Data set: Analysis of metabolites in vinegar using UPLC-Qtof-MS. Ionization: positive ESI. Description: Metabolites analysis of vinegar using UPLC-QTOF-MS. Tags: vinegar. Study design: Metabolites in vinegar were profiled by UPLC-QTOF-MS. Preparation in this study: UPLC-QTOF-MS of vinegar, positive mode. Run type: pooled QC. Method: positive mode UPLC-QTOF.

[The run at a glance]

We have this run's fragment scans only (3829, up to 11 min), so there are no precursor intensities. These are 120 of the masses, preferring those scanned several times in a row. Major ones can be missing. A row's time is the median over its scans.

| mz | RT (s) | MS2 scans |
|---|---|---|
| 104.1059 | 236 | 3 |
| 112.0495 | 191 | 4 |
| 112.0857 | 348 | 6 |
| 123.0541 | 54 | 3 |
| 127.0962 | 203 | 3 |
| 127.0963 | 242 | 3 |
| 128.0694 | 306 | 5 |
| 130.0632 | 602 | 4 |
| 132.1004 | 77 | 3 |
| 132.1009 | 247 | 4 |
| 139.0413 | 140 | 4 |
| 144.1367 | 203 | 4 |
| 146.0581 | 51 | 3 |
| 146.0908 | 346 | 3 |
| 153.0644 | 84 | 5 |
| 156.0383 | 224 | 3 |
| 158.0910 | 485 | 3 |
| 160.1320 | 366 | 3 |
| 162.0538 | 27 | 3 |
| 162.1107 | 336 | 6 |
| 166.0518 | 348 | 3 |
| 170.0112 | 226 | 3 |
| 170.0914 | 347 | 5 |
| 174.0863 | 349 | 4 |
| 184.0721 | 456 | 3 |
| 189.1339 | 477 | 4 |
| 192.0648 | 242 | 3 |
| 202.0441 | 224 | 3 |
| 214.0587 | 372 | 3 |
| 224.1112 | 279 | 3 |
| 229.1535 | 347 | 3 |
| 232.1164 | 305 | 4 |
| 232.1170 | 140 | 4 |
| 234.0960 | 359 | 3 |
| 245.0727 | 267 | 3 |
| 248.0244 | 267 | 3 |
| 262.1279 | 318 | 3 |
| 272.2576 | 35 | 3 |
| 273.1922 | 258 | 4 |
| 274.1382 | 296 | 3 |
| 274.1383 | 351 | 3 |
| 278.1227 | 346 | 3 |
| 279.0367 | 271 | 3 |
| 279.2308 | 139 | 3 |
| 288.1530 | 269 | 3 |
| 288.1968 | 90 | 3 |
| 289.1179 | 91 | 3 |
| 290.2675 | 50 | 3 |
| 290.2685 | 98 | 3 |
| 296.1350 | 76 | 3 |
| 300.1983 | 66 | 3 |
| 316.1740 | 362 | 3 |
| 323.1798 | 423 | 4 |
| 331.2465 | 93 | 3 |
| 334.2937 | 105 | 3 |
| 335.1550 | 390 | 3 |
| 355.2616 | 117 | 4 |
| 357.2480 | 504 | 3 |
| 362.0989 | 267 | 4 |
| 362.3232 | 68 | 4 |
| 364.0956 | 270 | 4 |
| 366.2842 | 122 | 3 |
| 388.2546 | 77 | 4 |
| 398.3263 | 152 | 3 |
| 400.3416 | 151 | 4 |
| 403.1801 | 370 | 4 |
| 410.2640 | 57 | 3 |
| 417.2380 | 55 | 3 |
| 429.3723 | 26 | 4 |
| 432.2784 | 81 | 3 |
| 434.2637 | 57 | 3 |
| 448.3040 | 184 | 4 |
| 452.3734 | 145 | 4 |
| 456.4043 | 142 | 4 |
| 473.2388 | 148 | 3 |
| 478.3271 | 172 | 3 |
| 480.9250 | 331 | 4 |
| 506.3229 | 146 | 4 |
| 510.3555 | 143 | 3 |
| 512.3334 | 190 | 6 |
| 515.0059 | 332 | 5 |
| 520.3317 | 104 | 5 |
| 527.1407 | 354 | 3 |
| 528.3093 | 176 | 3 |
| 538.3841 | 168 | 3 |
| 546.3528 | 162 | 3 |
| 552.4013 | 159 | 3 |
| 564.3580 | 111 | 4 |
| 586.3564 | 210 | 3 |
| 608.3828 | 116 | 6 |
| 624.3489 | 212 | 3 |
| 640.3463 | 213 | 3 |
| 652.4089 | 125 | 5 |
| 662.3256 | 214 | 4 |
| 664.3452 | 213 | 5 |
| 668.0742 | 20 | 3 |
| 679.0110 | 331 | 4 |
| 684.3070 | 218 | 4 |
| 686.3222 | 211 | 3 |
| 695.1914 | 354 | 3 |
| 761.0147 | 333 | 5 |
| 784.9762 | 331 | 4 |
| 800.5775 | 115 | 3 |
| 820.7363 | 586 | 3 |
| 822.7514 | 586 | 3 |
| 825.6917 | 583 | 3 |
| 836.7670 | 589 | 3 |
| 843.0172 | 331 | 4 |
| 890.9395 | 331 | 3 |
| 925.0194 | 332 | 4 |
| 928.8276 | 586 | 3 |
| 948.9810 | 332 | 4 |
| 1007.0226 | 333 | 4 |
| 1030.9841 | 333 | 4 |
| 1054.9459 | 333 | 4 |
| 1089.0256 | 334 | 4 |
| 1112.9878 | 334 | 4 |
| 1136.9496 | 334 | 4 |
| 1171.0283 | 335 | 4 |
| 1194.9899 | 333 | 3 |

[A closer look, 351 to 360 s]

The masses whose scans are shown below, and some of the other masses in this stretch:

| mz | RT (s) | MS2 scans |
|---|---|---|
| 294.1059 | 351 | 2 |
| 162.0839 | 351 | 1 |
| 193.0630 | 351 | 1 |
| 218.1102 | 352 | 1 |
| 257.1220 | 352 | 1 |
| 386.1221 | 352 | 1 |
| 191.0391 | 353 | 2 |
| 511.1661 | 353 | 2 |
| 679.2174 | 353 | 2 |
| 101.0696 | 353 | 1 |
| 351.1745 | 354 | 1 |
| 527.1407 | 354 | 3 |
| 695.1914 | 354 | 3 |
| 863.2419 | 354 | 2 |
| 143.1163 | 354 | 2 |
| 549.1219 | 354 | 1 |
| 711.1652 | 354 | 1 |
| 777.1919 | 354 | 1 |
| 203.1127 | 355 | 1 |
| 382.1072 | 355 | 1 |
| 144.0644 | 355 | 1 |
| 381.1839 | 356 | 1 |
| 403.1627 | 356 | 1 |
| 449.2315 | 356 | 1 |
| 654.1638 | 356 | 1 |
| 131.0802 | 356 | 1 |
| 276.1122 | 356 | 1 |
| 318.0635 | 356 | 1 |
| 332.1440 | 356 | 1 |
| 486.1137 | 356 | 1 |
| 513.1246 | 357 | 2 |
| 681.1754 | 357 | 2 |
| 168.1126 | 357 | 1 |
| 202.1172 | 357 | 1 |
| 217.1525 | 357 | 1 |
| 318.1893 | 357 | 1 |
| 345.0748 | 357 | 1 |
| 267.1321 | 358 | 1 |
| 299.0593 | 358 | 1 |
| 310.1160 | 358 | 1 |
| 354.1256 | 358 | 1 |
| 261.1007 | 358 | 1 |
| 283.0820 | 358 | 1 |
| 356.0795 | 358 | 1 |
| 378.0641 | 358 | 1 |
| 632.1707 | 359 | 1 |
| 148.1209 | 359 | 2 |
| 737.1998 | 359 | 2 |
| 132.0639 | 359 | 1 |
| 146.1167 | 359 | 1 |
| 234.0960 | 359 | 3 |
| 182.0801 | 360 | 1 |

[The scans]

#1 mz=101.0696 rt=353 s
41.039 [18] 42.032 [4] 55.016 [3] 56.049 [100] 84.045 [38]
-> The ion is C4H9N2O+.
Assigned peaks:
  m/z 84.045 C4H6NO+ loss of NH3
  m/z 56.049 C3H6N+ loss of CH3NO
  m/z 41.039 C3H5+ loss of CH4N2O

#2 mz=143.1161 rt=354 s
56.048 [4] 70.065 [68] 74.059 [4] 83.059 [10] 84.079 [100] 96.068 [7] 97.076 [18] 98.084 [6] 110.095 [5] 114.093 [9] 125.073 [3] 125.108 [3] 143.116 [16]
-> Ion C7H15N2O+, likely [M+H]+ of C7H14N2O; structure open.
Assigned peaks:
  m/z 143.116 C7H15N2O+ precursor
  m/z 114.093 C6H12NO+ loss of CH3N
  m/z 97.076 C5H9N2+ loss of C2H6O
  m/z 84.079 C5H10N+ loss of C2H5NO
  m/z 83.059 C4H7N2+ loss of C3H8O
  m/z 70.065 C4H8N+ loss of C3H7NO

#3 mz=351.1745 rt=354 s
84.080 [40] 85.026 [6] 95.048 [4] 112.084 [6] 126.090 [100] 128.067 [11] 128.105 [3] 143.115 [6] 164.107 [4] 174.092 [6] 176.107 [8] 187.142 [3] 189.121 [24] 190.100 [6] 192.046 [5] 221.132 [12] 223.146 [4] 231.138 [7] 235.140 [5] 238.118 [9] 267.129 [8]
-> Precursor loses C6H10O5 to 189.121. Low-mass fragments fit 84.080 C5H10N+.

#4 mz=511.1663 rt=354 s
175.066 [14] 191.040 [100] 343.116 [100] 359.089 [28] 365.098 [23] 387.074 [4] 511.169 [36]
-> Ranked ion formulas (unconfirmed): C24H28N2NaO9+, score 0.12.

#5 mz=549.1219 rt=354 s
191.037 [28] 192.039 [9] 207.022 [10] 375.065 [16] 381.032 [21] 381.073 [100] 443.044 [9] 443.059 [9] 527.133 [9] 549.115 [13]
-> Ranked ion formulas (unconfirmed): C22H31O12P2+, score 0.15.

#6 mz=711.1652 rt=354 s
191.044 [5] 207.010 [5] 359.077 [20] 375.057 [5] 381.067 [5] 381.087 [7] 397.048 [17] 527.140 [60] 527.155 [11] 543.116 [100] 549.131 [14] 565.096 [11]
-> Ranked ion formulas (unconfirmed): C38H31O14+, score 0.20; C36H32NaO14+, score 0.08.

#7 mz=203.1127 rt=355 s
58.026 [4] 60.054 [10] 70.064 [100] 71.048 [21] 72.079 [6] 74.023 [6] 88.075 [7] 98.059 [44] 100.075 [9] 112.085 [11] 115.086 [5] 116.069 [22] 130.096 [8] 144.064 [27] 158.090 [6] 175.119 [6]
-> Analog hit: Arg-C5:0 | CCCCC(=O)NC(CCCNC(=N)N)C(=O)O | [M+H]+ | delta -56.0626 | -C4H8. So [M+H]+ of C7H14N4O3. The scaffold is a hypothesis.
Assigned peaks:
  m/z 175.119 C6H15N4O2+ loss of CO
  m/z 158.090 C6H12N3O2+ loss of CH3NO
  m/z 144.064 C6H10NO3+ loss of CH5N3
  m/z 130.096 C5H12N3O+ loss of C2H3NO2
  m/z 115.086 C5H11N2O+ loss of C2H4N2O2
  m/z 112.085 C5H10N3+ loss of C2H5NO3
  m/z 100.075 C5H10NO+
  m/z 98.059 C5H8NO+
  m/z 88.075 C4H10NO+
  m/z 74.023 C2H4NO2+
  m/z 72.079 C4H10N+
  m/z 71.048 C4H7O+
  m/z 70.064 C4H8N+

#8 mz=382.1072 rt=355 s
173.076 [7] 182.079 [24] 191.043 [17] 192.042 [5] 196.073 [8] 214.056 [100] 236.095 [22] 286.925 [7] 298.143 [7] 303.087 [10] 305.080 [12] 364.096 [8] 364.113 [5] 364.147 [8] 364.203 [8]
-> Ranked ion formulas (unconfirmed): C13H24N3O6S2+, score 0.09.

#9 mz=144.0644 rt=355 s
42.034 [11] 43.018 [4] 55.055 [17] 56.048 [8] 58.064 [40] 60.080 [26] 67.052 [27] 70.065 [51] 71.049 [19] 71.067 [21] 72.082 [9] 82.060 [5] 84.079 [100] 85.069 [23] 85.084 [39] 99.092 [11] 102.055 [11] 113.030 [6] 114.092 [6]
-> Ion C6H10NO3+, likely [M+H]+ of C6H9NO3; structure open.
Ranked candidates for C6H9NO3 [M+H]+:
  Trimethadione, CN1C(=O)OC(C)(C)C1=O: 0.18
  4,6,10-trioxa-1-azatricyclo[3.3.1.13,7]decane, C1C2OC3CN1CC(O2)O3: 0.05
  something else: 0.77
Assigned peaks:
  m/z 102.055 C4H8NO2+ loss of C2H2O
  m/z 72.082 C4H10N+ loss of C2O3
  m/z 71.049 C4H7O+ loss of C2H3NO2
  m/z 70.065 C4H8N+ loss of C2H2O3
  m/z 67.052 C5H7+ loss of CH3NO3
  m/z 60.080 C3H10N+ loss of C3O3
  m/z 58.064 C3H8N+ loss of C3H2O3
  m/z 56.048 C3H6N+ loss of C3H4O3
  m/z 55.055 C4H7+ loss of C2H3NO3
  m/z 42.034 C2H4N+

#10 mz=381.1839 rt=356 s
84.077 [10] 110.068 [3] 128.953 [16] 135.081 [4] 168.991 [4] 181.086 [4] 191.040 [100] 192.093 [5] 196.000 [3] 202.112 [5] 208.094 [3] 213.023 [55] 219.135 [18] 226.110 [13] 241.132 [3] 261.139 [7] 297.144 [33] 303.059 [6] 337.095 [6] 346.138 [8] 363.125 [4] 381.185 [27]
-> Tentative composition C15H29N2O9+. This spectrum alone may not be enough to confirm it.
Assigned peaks:
  m/z 381.185 C15H29N2O9+ precursor
  m/z 297.144 C14H21N2O5+
  m/z 213.023 C5H9O9+
  m/z 181.086 C10H13O3+

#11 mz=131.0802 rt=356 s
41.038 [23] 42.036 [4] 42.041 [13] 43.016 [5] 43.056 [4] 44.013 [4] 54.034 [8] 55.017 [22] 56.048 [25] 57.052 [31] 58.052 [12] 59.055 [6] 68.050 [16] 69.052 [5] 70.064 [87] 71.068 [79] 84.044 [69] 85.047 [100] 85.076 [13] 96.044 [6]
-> Tentative composition C5H11N2O2+.
Assigned peaks:
  m/z 96.044 C5H6NO+ loss of H2O + NH3
  m/z 85.076 C4H9N2+ loss of CH2O2
  m/z 84.044 C4H6NO+ loss of CH5NO
  m/z 70.064 C4H8N+ loss of CH3NO2
  m/z 68.050 C4H6N+ loss of CH5NO2
  m/z 56.048 C3H6N+ loss of C2H5NO2
  m/z 55.017 C3H3O+ loss of C2H8N2O
  m/z 54.034 C3H4N+ loss of C2H7NO2
  m/z 44.013 CH2NO+ loss of C4H9NO
  m/z 43.016 C2H3O+ loss of C3H8N2O
  m/z 41.038 C3H5+ loss of C2H6N2O2

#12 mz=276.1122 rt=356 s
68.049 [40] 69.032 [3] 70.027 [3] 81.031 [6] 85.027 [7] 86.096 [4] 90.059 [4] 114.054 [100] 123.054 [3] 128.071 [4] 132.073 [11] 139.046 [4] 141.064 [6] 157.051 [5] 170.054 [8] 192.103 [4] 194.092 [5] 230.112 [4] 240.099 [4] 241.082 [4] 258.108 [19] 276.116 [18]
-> Ranked ion formulas (unconfirmed): C14H15FN3O2+, score 0.29.

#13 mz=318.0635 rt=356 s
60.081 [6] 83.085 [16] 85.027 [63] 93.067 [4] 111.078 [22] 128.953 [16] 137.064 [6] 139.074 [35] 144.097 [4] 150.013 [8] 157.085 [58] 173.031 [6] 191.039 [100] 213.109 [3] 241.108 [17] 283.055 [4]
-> Low-mass fragments fit 83.085 C6H11+, 60.081 C3H10N+.

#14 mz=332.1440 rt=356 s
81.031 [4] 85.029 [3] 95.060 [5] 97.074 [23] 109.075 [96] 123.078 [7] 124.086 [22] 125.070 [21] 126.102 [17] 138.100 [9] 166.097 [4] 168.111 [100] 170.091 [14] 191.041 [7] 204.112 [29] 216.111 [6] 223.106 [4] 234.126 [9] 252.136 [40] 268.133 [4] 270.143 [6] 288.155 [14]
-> Ion C13H22N3O7+, likely [M+H]+ of C13H21N3O7; structure open.
Ranked candidates for C13H21N3O7 [M+H]+:
  Cn1cnc(CC(NCC(=O)C(O)C(O)C(O)CO)C(=O)O)c1 (in silico): 0.08
  Cn1cnc(CC(NCC2(O)OC(CO)C(O)C2O)C(=O)O)c1 (in silico): 0.04
  something else: 0.88
Assigned peaks:
  m/z 288.155 C12H22N3O5+ loss of CO2
  m/z 270.143 C12H20N3O4+ loss of CH2O3
  m/z 216.111 C12H14N3O+
  m/z 204.112 C11H14N3O+
  m/z 170.091 C7H12N3O2+
  m/z 168.111 C8H14N3O+
  m/z 126.102 C6H12N3+
  m/z 125.070 C6H9N2O+
  m/z 124.086 C6H10N3+
  m/z 109.075 C6H9N2+
  m/z 97.074 C5H9N2+
  m/z 95.060 C5H7N2+

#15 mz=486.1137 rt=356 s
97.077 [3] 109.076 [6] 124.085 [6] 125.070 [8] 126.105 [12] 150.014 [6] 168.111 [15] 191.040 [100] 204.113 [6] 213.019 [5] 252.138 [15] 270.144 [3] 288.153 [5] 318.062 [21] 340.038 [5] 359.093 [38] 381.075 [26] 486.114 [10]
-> Ranked ion formulas (unconfirmed): C19H24N3O10S+, score 0.09.

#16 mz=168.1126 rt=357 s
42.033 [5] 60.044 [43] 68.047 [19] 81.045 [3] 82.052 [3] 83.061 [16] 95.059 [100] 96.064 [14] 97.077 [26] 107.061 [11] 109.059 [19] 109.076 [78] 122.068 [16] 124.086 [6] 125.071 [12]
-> Ion C8H14N3O+, likely [M+H]+ of C8H13N3O; structure open.
Ranked candidates for C8H13N3O [M+H]+:
  3-(1-methylpyrazol-4-yl)morpholine, Cn1cc(C2COCCN2)cn1: 0.07
  2-(1-methylpyrazol-4-yl)morpholine, Cn1cc(C2CNCCO2)cn1: 0.05
  something else: 0.88
Assigned peaks:
  m/z 125.071 C6H9N2O+ loss of C2H5N
  m/z 124.086 C6H10N3+ loss of C2H4O
  m/z 109.076 C6H9N2+ loss of C2H5NO
  m/z 107.061 C6H7N2+ loss of C2H7NO
  m/z 97.077 C5H9N2+ loss of C3H5NO
  m/z 95.059 C5H7N2+ loss of C3H7NO
  m/z 83.061 C4H7N2+ loss of C4H7NO
  m/z 60.044 C2H6NO+
  m/z 42.033 C2H4N+

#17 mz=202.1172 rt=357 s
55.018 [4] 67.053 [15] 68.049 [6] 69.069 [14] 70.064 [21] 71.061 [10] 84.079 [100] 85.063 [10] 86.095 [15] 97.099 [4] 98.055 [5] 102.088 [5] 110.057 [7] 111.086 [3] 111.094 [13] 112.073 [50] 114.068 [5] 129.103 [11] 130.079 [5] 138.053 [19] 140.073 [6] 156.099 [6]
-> Tentative composition C8H16N3O3+. This spectrum alone may not be enough to confirm it.
Ranked candidates for C8H15N3O3 [M+H]+:
  2-Oxo-5-(3,3-dimethylguanidine-1-yl)pentanoic acid, CN(C)C(N)=NCCCC(=O)C(=O)O: 0.20
  5-(3,3'-dimethylguanidino)-2-oxopentanoate, CN=C(NC)NCCCC(=O)C(=O)O: 0.19
  something else: 0.61
Assigned peaks:
  m/z 138.053 C7H8NO2+
  m/z 129.103 C6H13N2O+ loss of C2H3NO2
  m/z 86.095 C5H12N+
  m/z 84.079 C5H10N+
  m/z 71.061 C3H7N2+
  m/z 70.064 C4H8N+
  m/z 69.069 C5H9+
  m/z 68.049 C4H6N+
  m/z 67.053 C5H7+

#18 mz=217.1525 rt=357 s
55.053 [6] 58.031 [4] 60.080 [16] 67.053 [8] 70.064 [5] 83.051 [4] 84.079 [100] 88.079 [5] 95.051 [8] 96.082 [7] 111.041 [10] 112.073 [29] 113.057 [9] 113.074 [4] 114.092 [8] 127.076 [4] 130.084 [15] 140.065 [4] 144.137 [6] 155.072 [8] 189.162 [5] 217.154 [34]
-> Ion C10H21N2O3+, likely [M+H]+ of C10H20N2O3; structure open. Class: Carboxylic acids and derivatives.
Assigned peaks:
  m/z 217.154 C10H21N2O3+ precursor
  m/z 144.137 C8H18NO+ loss of C2H3NO2
  m/z 130.084 C6H12NO2+ loss of C4H9NO
  m/z 114.092 C6H12NO+
  m/z 96.082 C6H10N+
  m/z 95.051 C6H7O+
  m/z 84.079 C5H10N+
  m/z 70.064 C4H8N+
  m/z 67.053 C5H7+
  m/z 60.080 C3H10N+
  m/z 55.053 C4H7+

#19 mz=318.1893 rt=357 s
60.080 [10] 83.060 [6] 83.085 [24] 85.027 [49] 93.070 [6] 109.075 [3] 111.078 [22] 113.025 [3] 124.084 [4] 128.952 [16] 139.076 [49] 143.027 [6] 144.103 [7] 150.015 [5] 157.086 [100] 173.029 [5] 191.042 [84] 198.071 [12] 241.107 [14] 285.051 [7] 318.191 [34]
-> [M+H]+ of CAR 8:1;O2, C15H27NO6 (rule-based lipid annotation). Only the carbons, unsaturation and extra oxygens of the chain are known.
Assigned peaks:
  m/z 318.191 C15H28NO6+ precursor
  m/z 241.107 C12H17O5+
  m/z 157.086 C8H13O3+
  m/z 144.103 C7H14NO2+
  m/z 139.076 C8H11O2+
  m/z 111.078 C7H11O+
  m/z 93.070 C7H9+
  m/z 85.027 C4H5O2+
  m/z 83.085 C6H11+
  m/z 60.080 C3H10N+

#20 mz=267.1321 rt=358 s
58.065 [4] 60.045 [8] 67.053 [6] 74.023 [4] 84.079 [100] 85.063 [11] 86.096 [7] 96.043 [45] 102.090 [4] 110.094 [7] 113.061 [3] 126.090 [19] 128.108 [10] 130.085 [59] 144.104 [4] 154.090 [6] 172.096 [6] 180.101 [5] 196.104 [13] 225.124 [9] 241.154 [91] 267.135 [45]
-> The ion is C13H19N2O4+. Class: Carboxylic acids and derivatives.
Ranked candidates for C13H18N2O4 [M+H]+:
  CC(=O)NC(CCCCn1ccc(=O)cc1)C(=O)O (in silico): 0.12
  CC(=O)NC(CCCC[n+]1cccc(O)c1)C(=O)[O-] (in silico): 0.03
  something else: 0.85
Assigned peaks:
  m/z 267.135 C13H19N2O4+ precursor
  m/z 225.124 C11H17N2O3+ loss of C2H2O
  m/z 180.101 C10H14NO2+ loss of C3H5NO2
  m/z 172.096 C8H14NO3+ loss of C5H5NO
  m/z 130.085 C6H12NO2+
  m/z 128.108 C7H14NO+
  m/z 126.090 C7H12NO+
  m/z 96.043 C5H6NO+
  m/z 86.096 C5H12N+
  m/z 85.063 C5H9O+
  m/z 84.079 C5H10N+
  m/z 74.023 C2H4NO2+
  m/z 67.053 C5H7+
  m/z 60.045 C2H6NO+

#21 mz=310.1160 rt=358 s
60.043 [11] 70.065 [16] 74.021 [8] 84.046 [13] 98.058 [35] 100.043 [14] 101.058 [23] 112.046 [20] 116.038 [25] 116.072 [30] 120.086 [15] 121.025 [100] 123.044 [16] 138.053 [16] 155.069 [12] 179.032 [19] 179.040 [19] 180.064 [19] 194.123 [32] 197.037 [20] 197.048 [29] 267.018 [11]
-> Low-mass fragments fit 84.046 C4H6NO+, 70.065 C4H8N+, 60.043 C2H6NO+.

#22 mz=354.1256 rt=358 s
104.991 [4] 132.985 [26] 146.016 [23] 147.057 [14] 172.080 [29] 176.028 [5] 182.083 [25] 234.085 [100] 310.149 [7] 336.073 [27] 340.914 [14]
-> Elutes with scan 14, and the two masses fit one molecule, C13H21N3O7, as [M+H]+ there and [M+Na]+ here. So this ion is probably C13H21N3NaO7+.

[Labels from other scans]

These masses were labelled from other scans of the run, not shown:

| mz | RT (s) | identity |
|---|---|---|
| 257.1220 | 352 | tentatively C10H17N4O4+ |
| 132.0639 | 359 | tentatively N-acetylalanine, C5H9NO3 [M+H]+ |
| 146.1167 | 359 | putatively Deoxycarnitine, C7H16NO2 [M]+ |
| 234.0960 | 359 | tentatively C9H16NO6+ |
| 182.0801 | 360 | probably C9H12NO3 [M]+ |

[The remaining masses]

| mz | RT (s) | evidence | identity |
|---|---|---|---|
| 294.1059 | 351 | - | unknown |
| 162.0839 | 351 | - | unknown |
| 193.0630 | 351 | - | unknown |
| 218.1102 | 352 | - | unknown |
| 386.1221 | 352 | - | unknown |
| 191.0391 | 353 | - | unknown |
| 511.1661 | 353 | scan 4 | unknown |
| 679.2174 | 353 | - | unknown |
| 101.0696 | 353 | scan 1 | C4H9N2O+ |
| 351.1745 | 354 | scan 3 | unknown |
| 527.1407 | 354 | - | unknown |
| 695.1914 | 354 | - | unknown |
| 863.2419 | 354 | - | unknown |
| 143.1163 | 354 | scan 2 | probably C7H14N2O [M+H]+ |
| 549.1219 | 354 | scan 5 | unknown |
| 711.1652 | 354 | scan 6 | unknown |
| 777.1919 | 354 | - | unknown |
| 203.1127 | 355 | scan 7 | probably C7H14N4O3 [M+H]+ |
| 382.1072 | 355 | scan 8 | unknown |
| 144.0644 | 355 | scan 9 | probably C6H9NO3 [M+H]+ |
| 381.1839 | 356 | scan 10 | tentatively C15H29N2O9+ |
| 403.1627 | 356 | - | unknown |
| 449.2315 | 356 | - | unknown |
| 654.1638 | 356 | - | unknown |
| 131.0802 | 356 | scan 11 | tentatively C5H11N2O2+ |
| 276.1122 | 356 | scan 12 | unknown |
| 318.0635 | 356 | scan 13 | unknown |
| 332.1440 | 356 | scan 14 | probably C13H21N3O7 [M+H]+ |
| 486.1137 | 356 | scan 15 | unknown |
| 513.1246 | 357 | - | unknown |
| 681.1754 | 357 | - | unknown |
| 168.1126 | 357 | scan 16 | probably C8H13N3O [M+H]+ |
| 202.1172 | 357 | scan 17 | tentatively C8H16N3O3+ |
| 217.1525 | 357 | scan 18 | probably C10H20N2O3 [M+H]+ |
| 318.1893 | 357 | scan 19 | CAR 8:1;O2, C15H27NO6 [M+H]+ |
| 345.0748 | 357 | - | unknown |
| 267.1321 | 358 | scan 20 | C13H19N2O4+ |
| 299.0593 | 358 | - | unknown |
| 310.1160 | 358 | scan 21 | unknown |
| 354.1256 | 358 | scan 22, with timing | probably [M+Na]+ of the molecule that gives 332.1440 (C13H21N3O7) |
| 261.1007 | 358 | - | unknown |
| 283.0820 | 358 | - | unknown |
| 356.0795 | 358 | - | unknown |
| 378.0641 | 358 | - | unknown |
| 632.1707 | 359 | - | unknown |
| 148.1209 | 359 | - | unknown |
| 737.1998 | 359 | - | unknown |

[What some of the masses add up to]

- At 356 s, 2 masses probably come from one molecule, C13H21N3O7: 332.1440 [M+H]+ and 354.1256 [M+Na]+.